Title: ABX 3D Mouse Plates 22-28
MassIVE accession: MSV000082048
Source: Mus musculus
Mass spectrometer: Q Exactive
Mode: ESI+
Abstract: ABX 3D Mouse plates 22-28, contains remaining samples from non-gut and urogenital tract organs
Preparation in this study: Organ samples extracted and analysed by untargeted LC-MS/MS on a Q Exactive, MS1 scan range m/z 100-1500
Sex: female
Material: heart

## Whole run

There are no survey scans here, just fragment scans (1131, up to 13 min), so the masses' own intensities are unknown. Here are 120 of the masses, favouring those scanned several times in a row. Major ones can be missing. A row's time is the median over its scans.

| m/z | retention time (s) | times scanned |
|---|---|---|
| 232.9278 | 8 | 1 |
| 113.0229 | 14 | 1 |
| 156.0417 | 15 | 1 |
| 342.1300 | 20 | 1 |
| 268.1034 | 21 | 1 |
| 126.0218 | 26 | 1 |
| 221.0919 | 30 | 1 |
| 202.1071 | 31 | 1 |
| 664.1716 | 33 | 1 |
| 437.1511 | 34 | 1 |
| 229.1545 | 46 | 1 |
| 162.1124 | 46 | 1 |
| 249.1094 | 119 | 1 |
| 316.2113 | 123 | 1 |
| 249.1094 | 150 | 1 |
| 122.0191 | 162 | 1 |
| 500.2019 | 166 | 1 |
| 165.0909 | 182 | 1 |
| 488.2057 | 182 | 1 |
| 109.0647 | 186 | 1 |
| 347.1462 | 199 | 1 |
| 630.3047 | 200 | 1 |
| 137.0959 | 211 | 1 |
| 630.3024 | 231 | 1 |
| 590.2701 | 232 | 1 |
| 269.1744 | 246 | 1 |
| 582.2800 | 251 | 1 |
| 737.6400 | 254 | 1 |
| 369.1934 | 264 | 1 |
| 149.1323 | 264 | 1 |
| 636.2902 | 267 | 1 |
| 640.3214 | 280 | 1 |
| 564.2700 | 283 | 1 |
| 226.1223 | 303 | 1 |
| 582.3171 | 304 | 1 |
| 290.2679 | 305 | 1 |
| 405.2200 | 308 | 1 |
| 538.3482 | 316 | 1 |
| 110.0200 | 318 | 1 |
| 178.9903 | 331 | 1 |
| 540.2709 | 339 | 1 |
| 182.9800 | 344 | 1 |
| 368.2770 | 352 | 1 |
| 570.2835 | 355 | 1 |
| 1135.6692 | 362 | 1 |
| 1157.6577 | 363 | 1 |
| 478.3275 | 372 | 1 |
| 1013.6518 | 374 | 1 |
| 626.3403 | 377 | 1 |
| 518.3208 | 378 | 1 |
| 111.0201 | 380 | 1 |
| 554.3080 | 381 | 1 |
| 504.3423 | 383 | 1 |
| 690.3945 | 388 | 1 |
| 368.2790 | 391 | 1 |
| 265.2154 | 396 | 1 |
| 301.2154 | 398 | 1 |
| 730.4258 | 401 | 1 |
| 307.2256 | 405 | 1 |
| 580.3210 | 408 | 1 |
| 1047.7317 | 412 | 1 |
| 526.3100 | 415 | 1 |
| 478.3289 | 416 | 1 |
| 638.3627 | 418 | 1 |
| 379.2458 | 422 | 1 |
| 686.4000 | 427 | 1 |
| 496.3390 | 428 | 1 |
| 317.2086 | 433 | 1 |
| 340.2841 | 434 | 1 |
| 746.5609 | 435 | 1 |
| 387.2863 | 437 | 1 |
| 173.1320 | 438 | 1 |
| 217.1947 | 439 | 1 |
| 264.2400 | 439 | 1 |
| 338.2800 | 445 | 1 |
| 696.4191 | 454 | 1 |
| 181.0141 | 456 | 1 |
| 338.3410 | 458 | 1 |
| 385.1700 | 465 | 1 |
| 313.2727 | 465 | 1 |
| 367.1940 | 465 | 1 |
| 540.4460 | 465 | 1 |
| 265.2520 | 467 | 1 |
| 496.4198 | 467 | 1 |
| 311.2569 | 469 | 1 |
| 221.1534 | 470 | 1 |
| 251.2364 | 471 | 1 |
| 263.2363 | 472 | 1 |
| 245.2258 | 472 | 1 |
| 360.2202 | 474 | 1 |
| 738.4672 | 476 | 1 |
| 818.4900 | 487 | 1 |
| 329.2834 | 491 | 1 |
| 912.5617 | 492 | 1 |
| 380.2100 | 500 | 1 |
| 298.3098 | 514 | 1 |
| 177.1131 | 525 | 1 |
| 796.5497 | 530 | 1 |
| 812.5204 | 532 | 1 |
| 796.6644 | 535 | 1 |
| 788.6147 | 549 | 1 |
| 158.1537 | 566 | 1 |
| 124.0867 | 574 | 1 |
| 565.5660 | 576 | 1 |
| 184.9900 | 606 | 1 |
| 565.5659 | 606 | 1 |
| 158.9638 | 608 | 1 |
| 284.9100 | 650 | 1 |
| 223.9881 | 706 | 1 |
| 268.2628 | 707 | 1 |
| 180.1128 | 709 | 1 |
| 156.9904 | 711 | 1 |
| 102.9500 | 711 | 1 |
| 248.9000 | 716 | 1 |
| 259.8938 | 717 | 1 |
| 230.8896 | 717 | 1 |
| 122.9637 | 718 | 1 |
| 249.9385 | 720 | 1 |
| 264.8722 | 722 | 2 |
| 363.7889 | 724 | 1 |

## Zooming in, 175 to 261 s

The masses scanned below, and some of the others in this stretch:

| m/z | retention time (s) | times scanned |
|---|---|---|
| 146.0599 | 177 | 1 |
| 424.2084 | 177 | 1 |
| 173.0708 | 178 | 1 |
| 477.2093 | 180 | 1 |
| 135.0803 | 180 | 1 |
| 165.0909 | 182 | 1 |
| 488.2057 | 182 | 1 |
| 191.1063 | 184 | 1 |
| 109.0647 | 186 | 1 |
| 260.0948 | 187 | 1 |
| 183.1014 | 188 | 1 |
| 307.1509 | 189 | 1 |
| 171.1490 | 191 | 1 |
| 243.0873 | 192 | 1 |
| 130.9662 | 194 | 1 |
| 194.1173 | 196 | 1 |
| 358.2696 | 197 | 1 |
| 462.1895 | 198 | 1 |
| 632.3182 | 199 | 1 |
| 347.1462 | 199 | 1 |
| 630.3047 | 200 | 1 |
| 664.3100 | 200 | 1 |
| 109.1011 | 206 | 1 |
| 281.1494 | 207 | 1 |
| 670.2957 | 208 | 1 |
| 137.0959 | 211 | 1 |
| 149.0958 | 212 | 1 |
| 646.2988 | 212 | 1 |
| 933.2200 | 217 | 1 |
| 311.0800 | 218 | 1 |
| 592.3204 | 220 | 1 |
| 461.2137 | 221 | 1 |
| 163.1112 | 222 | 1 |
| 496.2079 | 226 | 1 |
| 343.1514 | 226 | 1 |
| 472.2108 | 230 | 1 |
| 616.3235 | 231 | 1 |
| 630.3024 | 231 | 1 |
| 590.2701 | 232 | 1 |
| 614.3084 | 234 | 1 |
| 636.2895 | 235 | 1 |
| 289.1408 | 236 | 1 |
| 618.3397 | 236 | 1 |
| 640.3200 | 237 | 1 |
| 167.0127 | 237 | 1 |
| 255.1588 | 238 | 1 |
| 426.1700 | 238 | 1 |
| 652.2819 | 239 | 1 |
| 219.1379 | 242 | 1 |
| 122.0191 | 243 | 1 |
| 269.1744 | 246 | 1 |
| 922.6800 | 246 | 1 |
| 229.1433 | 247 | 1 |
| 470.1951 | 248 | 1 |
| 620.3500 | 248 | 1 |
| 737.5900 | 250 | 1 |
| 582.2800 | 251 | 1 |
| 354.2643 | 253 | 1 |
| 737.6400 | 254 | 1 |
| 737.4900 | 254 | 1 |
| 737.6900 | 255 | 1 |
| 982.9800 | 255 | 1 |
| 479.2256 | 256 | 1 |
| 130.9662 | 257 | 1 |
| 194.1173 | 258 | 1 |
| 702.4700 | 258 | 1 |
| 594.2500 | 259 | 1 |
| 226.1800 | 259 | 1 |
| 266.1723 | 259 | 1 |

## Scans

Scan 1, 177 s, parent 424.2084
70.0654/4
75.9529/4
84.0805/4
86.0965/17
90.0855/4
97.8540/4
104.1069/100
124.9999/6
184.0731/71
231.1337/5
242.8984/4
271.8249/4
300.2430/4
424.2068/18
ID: Likely formula C18H34NO8P ([M+H]+, ion C18H35NO8P+). Confidence 0.90. Class: Glycerophospholipids.

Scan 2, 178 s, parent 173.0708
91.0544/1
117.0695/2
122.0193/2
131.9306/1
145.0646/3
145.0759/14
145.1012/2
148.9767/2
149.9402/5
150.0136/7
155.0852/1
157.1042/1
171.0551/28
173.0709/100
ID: Precursor loses CO to 145.0759. The ion is C10H9N2O+.

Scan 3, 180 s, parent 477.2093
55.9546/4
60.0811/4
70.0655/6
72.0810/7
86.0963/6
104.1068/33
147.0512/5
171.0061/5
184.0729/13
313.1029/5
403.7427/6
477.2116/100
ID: Small ions: 104.1068 C5H14NO+, 86.0963 C5H12N+, 72.0810 C4H10N+, 70.0655 C4H8N+, 60.0811 C3H10N+.

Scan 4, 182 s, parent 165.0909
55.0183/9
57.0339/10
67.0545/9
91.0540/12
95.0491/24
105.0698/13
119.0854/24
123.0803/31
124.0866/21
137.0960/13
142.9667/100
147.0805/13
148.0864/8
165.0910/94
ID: Precursor loses H2O to 147.0805, C2H2O to 123.0803, CH2O2 to 119.0854, C2H4O2 to 105.0698. The ion is C10H13O2+. Confidence 1.00.

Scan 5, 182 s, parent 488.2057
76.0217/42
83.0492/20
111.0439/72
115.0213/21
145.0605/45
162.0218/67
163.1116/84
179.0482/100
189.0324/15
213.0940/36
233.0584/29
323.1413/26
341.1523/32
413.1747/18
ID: Precursor loses C2H5NO2 to 413.1747. Ion formula probably C21H34N3O8S+. Confidence 0.58.

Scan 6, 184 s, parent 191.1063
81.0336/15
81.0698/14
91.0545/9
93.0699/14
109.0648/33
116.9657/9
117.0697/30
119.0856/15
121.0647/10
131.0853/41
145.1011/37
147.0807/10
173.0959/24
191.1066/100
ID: Precursor loses H2O to 173.0959, CH2O2 to 145.1011, C2H4O2 to 131.0853. The ion is C12H15O2+. This scan alone may not settle the call. Confidence 0.98.

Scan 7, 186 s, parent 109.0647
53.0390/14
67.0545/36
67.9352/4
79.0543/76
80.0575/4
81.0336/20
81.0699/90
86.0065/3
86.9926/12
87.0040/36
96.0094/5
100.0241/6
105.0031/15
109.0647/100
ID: Precursor loses CO to 81.0699, C2H4 to 81.0336, CH2O to 79.0543, C2H2O to 67.0545. Likely formula C7H8O ([M+H]+, ion C7H9O+). Confidence 0.82.

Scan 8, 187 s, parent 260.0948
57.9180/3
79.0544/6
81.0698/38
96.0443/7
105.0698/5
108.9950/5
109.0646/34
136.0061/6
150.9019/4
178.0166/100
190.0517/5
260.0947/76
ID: Small ions: 109.0646 C7H9O+, 96.0443 C5H6NO+, 81.0698 C6H9+, 79.0544 C6H7+. Tentative formulas, best first: C11H18NO4S+ 0.81.

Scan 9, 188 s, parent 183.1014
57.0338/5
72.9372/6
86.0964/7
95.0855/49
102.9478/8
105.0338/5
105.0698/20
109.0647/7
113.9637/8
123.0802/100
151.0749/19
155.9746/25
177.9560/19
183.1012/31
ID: Precursor loses CH4O to 151.0749, C2H4O2 to 123.0802. Likely formula C10H14O3 ([M+H]+, ion C10H15O3+). Confidence 0.76.
Ranked candidates for C10H14O3 [M+H]+: methyl 5,5-dimethyl-2-oxocyclohex-3-ene-1-carboxylate, COC(=O)C1CC(C)(C)C=CC1=O: 0.16 | methyl 2,6-dimethyl-4-oxocyclohex-2-ene-1-carboxylate, COC(=O)C1C(C)=CC(=O)CC1C: 0.15 | methyl 5-oxo-1,2,3,4,6,6a-hexahydropentalene-3a-carboxylate, COC(=O)C12CCCC1CC(=O)C2: 0.05 | not listed: 0.64

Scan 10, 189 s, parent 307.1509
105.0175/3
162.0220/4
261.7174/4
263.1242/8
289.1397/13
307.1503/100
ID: The ion is C15H24NaO5+. Confidence 0.92.

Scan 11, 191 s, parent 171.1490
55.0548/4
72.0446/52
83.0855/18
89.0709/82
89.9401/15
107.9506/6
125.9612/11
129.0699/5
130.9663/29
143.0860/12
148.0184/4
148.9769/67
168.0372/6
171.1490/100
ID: [M+H]+ of C9H18N2O; best candidate, uncertain: 3-Cyclohexyl-1,1-dimethylurea, CN(C)C(=O)NC1CCCCC1. Confidence 0.59.
Ranked candidates for C9H18N2O [M+H]+: 3-Cyclohexyl-1,1-dimethylurea, CN(C)C(=O)NC1CCCCC1: 0.59 | not listed: 0.41

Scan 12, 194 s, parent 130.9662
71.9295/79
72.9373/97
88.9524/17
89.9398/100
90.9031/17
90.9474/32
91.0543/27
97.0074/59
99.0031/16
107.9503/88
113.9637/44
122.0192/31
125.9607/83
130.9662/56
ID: Likely iron adduct ion: FeC2H5NO2+. Confidence 0.97.

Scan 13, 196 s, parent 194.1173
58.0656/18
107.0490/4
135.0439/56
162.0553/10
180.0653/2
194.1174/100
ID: Precursor loses C3H9N to 135.0439. [M]+ of C11H16NO2; best candidate, uncertain: (4-carboxyphenyl)methyl-trimethylazanium, C[N+](C)(C)Cc1ccc(C(=O)O)cc1. Confidence 0.57.
Ranked candidates for C11H16NO2 [M]+: (4-carboxyphenyl)methyl-trimethylazanium, C[N+](C)(C)Cc1ccc(C(=O)O)cc1: 0.57 | (3-carboxyphenyl)methyl-trimethylazanium, C[N+](C)(C)Cc1cccc(C(=O)O)c1: 0.06 | not listed: 0.37

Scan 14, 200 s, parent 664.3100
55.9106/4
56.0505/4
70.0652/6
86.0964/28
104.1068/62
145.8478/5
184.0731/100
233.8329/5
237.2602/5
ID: Small ions: 104.1068 C5H14NO+, 86.0964 C5H12N+, 70.0652 C4H8N+. Tentative formulas, best first: C37H46NO10+ 0.44.

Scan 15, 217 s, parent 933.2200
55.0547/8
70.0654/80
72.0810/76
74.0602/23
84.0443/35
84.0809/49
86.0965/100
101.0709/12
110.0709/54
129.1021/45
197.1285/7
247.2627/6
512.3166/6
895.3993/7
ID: Small ions: 110.0709 C5H8N3+, 86.0965 C5H12N+, 84.0809 C5H10N+, 72.0810 C4H10N+, 70.0654 C4H8N+.

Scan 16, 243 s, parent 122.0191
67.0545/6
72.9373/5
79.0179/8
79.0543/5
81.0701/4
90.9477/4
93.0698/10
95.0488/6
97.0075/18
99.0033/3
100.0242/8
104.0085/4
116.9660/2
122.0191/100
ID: Likely magnesium adduct ion: MgC3H7O2Na+. This scan alone may not settle the call. Confidence 0.71.

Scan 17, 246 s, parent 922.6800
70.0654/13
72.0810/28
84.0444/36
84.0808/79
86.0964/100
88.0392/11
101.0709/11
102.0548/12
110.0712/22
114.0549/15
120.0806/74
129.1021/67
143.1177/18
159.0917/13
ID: Small ions: 129.1021 C6H13N2O+, 120.0806 C8H10N+, 86.0964 C5H12N+, 84.0808 C5H10N+, 84.0444 C4H6NO+.

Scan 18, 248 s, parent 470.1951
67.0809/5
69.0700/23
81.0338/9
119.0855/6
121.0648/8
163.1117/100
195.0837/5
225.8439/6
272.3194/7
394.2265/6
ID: Small ions: 163.1117 C11H15O+, 121.0648 C8H9O+, 119.0855 C9H11+, 81.0338 C5H5O+, 69.0700 C5H9+. Tentative formulas, best first: C29H28NO5+ 0.72; C21H32N3O7S+ 0.17. The first would be C29H27NO5 as [M+H]+.

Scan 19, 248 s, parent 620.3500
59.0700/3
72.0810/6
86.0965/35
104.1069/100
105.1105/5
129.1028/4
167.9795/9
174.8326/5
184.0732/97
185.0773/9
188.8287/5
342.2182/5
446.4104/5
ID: Ion formula probably C28H56NNaO10P+. Another ion of the same compound would help confirm this. Confidence 0.53.

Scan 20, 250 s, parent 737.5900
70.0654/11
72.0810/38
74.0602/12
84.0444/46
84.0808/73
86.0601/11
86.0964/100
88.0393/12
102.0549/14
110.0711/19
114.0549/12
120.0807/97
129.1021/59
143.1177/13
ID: Small ions: 129.1021 C6H13N2O+, 120.0807 C8H10N+, 86.0964 C5H12N+, 84.0808 C5H10N+, 84.0444 C4H6NO+.

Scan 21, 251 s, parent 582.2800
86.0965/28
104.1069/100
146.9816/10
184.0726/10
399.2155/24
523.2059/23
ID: Precursor loses C3H9N to 523.2059. Small ions: 104.1069 C5H14NO+, 86.0965 C5H12N+. Tentative formulas, best first: C31H40N3O8+ 0.19.

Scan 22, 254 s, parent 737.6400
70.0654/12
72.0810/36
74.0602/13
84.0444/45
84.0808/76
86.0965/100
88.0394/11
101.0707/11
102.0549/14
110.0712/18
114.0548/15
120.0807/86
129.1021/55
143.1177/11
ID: Small ions: 129.1021 C6H13N2O+, 120.0807 C8H10N+, 86.0965 C5H12N+, 84.0808 C5H10N+, 84.0444 C4H6NO+.

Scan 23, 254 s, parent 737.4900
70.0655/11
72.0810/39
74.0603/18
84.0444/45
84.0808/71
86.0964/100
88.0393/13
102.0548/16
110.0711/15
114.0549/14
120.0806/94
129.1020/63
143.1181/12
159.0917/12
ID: Small ions: 129.1020 C6H13N2O+, 120.0806 C8H10N+, 86.0964 C5H12N+, 84.0808 C5H10N+, 84.0444 C4H6NO+.

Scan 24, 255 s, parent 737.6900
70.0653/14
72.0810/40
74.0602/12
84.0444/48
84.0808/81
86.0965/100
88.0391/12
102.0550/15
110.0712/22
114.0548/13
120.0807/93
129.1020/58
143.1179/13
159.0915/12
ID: Small ions: 129.1020 C6H13N2O+, 120.0807 C8H10N+, 86.0965 C5H12N+, 84.0808 C5H10N+, 84.0444 C4H6NO+. Tentative formulas, best first: C49H89N2O2+ 0.67.

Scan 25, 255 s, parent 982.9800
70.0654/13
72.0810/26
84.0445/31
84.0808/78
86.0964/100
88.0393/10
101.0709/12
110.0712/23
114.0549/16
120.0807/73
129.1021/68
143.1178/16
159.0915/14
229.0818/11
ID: Small ions: 129.1021 C6H13N2O+, 120.0807 C8H10N+, 86.0964 C5H12N+, 84.0808 C5H10N+, 84.0445 C4H6NO+.

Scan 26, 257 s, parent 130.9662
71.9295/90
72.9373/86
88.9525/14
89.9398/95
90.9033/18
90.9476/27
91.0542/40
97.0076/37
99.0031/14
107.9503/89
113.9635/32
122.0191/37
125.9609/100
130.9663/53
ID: Likely iron adduct ion: FeC2H5NO2+. Confidence 0.97.

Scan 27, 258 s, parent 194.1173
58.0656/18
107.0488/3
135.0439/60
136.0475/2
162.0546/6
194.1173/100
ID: Precursor loses C3H9N to 135.0439. [M]+ of C11H16NO2; best candidate, uncertain: (4-carboxyphenyl)methyl-trimethylazanium, C[N+](C)(C)Cc1ccc(C(=O)O)cc1. Confidence 0.57.
Ranked candidates for C11H16NO2 [M]+: (4-carboxyphenyl)methyl-trimethylazanium, C[N+](C)(C)Cc1ccc(C(=O)O)cc1: 0.57 | (3-carboxyphenyl)methyl-trimethylazanium, C[N+](C)(C)Cc1cccc(C(=O)O)c1: 0.06 | not listed: 0.37

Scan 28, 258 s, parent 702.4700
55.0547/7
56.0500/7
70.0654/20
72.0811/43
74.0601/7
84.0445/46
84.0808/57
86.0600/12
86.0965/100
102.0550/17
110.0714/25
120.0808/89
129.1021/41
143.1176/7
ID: Small ions: 120.0808 C8H10N+, 86.0965 C5H12N+, 84.0808 C5H10N+, 84.0445 C4H6NO+, 72.0811 C4H10N+. Tentative formulas, best first: C36H68N3O8S+ 0.16.

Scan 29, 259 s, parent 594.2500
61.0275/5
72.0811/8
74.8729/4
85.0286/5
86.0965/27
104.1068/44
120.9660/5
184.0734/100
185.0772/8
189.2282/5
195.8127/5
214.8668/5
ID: Small ions: 104.1068 C5H14NO+, 86.0965 C5H12N+, 85.0286 C4H5O2+, 72.0811 C4H10N+. Tentative formulas, best first: C24H40N3O14+ 0.19.

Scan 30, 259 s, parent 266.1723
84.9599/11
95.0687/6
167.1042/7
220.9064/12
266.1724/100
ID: Likely inorganic or metal-containing ion. This scan alone may not settle the call. Confidence 0.78.

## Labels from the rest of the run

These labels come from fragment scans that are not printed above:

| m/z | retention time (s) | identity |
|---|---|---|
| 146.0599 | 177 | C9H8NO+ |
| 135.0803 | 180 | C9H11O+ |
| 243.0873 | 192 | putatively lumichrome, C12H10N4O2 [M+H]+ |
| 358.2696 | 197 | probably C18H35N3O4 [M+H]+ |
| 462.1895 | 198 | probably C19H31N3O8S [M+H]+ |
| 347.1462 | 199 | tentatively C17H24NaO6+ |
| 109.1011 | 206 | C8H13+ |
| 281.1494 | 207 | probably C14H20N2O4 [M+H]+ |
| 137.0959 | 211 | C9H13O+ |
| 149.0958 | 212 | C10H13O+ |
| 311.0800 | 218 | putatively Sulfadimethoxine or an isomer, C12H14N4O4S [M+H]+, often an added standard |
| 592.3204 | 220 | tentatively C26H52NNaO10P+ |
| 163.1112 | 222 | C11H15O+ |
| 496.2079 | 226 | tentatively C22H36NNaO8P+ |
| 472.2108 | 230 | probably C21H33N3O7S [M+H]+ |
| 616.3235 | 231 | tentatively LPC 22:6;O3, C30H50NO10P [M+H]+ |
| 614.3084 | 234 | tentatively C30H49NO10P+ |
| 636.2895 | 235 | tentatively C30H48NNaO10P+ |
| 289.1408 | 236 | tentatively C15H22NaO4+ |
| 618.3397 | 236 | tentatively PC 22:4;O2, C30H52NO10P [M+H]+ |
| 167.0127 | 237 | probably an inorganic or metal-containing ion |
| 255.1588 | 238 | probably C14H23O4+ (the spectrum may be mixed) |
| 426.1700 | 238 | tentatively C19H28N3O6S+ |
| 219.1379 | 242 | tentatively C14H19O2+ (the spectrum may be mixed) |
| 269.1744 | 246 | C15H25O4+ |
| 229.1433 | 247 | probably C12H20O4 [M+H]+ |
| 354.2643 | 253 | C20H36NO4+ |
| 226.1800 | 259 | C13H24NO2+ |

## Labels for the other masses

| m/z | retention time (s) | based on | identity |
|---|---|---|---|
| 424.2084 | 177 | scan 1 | probably C18H34NO8P [M+H]+ |
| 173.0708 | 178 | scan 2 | probably C10H9N2O+ |
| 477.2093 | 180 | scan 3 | unlabelled |
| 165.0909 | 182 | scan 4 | C10H13O2+ |
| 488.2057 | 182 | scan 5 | tentatively C21H34N3O8S+ |
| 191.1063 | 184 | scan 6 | probably C12H15O2+ |
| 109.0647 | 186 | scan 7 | probably C7H8O [M+H]+ |
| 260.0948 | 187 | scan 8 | unlabelled |
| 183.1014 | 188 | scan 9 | probably C10H14O3 [M+H]+ |
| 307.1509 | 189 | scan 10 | C15H24NaO5+ |
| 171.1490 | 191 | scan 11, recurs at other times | tentatively 3-Cyclohexyl-1,1-dimethylurea, C9H18N2O [M+H]+ (perhaps background, or a peak's tail) |
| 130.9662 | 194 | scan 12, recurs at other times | probably an iron adduct ion (perhaps background, or a peak's tail) |
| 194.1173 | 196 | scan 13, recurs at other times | tentatively (4-carboxyphenyl)methyl-trimethylazanium, C11H16NO2 [M]+, usually a lab contaminant (perhaps background, or a peak's tail) |
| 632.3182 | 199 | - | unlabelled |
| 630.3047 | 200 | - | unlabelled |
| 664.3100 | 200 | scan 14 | unlabelled |
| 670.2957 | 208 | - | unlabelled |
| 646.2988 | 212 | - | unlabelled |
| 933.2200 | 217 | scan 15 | unlabelled |
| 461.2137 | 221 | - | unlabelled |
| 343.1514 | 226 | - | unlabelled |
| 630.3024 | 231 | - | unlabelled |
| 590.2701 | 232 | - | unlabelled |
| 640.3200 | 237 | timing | probably [M+Na]+ of the molecule that gives 618.3397 (tentatively PC 22:4;O2) |
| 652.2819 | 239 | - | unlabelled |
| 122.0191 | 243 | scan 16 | probably a magnesium adduct ion |
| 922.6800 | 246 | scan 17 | unlabelled |
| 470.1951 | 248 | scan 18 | unlabelled |
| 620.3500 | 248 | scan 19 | tentatively C28H56NNaO10P+ |
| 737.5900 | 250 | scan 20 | unlabelled |
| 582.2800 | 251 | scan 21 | unlabelled |
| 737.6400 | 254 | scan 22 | unlabelled |
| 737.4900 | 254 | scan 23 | unlabelled |
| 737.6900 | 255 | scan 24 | unlabelled |
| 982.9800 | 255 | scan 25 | unlabelled |
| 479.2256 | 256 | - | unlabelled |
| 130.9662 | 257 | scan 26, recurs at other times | probably an iron adduct ion (perhaps background, or a peak's tail) |
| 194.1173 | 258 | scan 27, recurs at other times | tentatively (4-carboxyphenyl)methyl-trimethylazanium, C11H16NO2 [M]+, usually a lab contaminant (perhaps background, or a peak's tail) |
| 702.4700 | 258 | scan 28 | unlabelled |
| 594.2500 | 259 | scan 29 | unlabelled |
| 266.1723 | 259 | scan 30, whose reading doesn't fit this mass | unlabelled |

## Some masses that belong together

- At 236 s, 2 masses probably come from one molecule, tentatively PC 22:4;O2 (C30H52NO10P): 618.3397 [M+H]+ and 640.3200 [M+Na]+.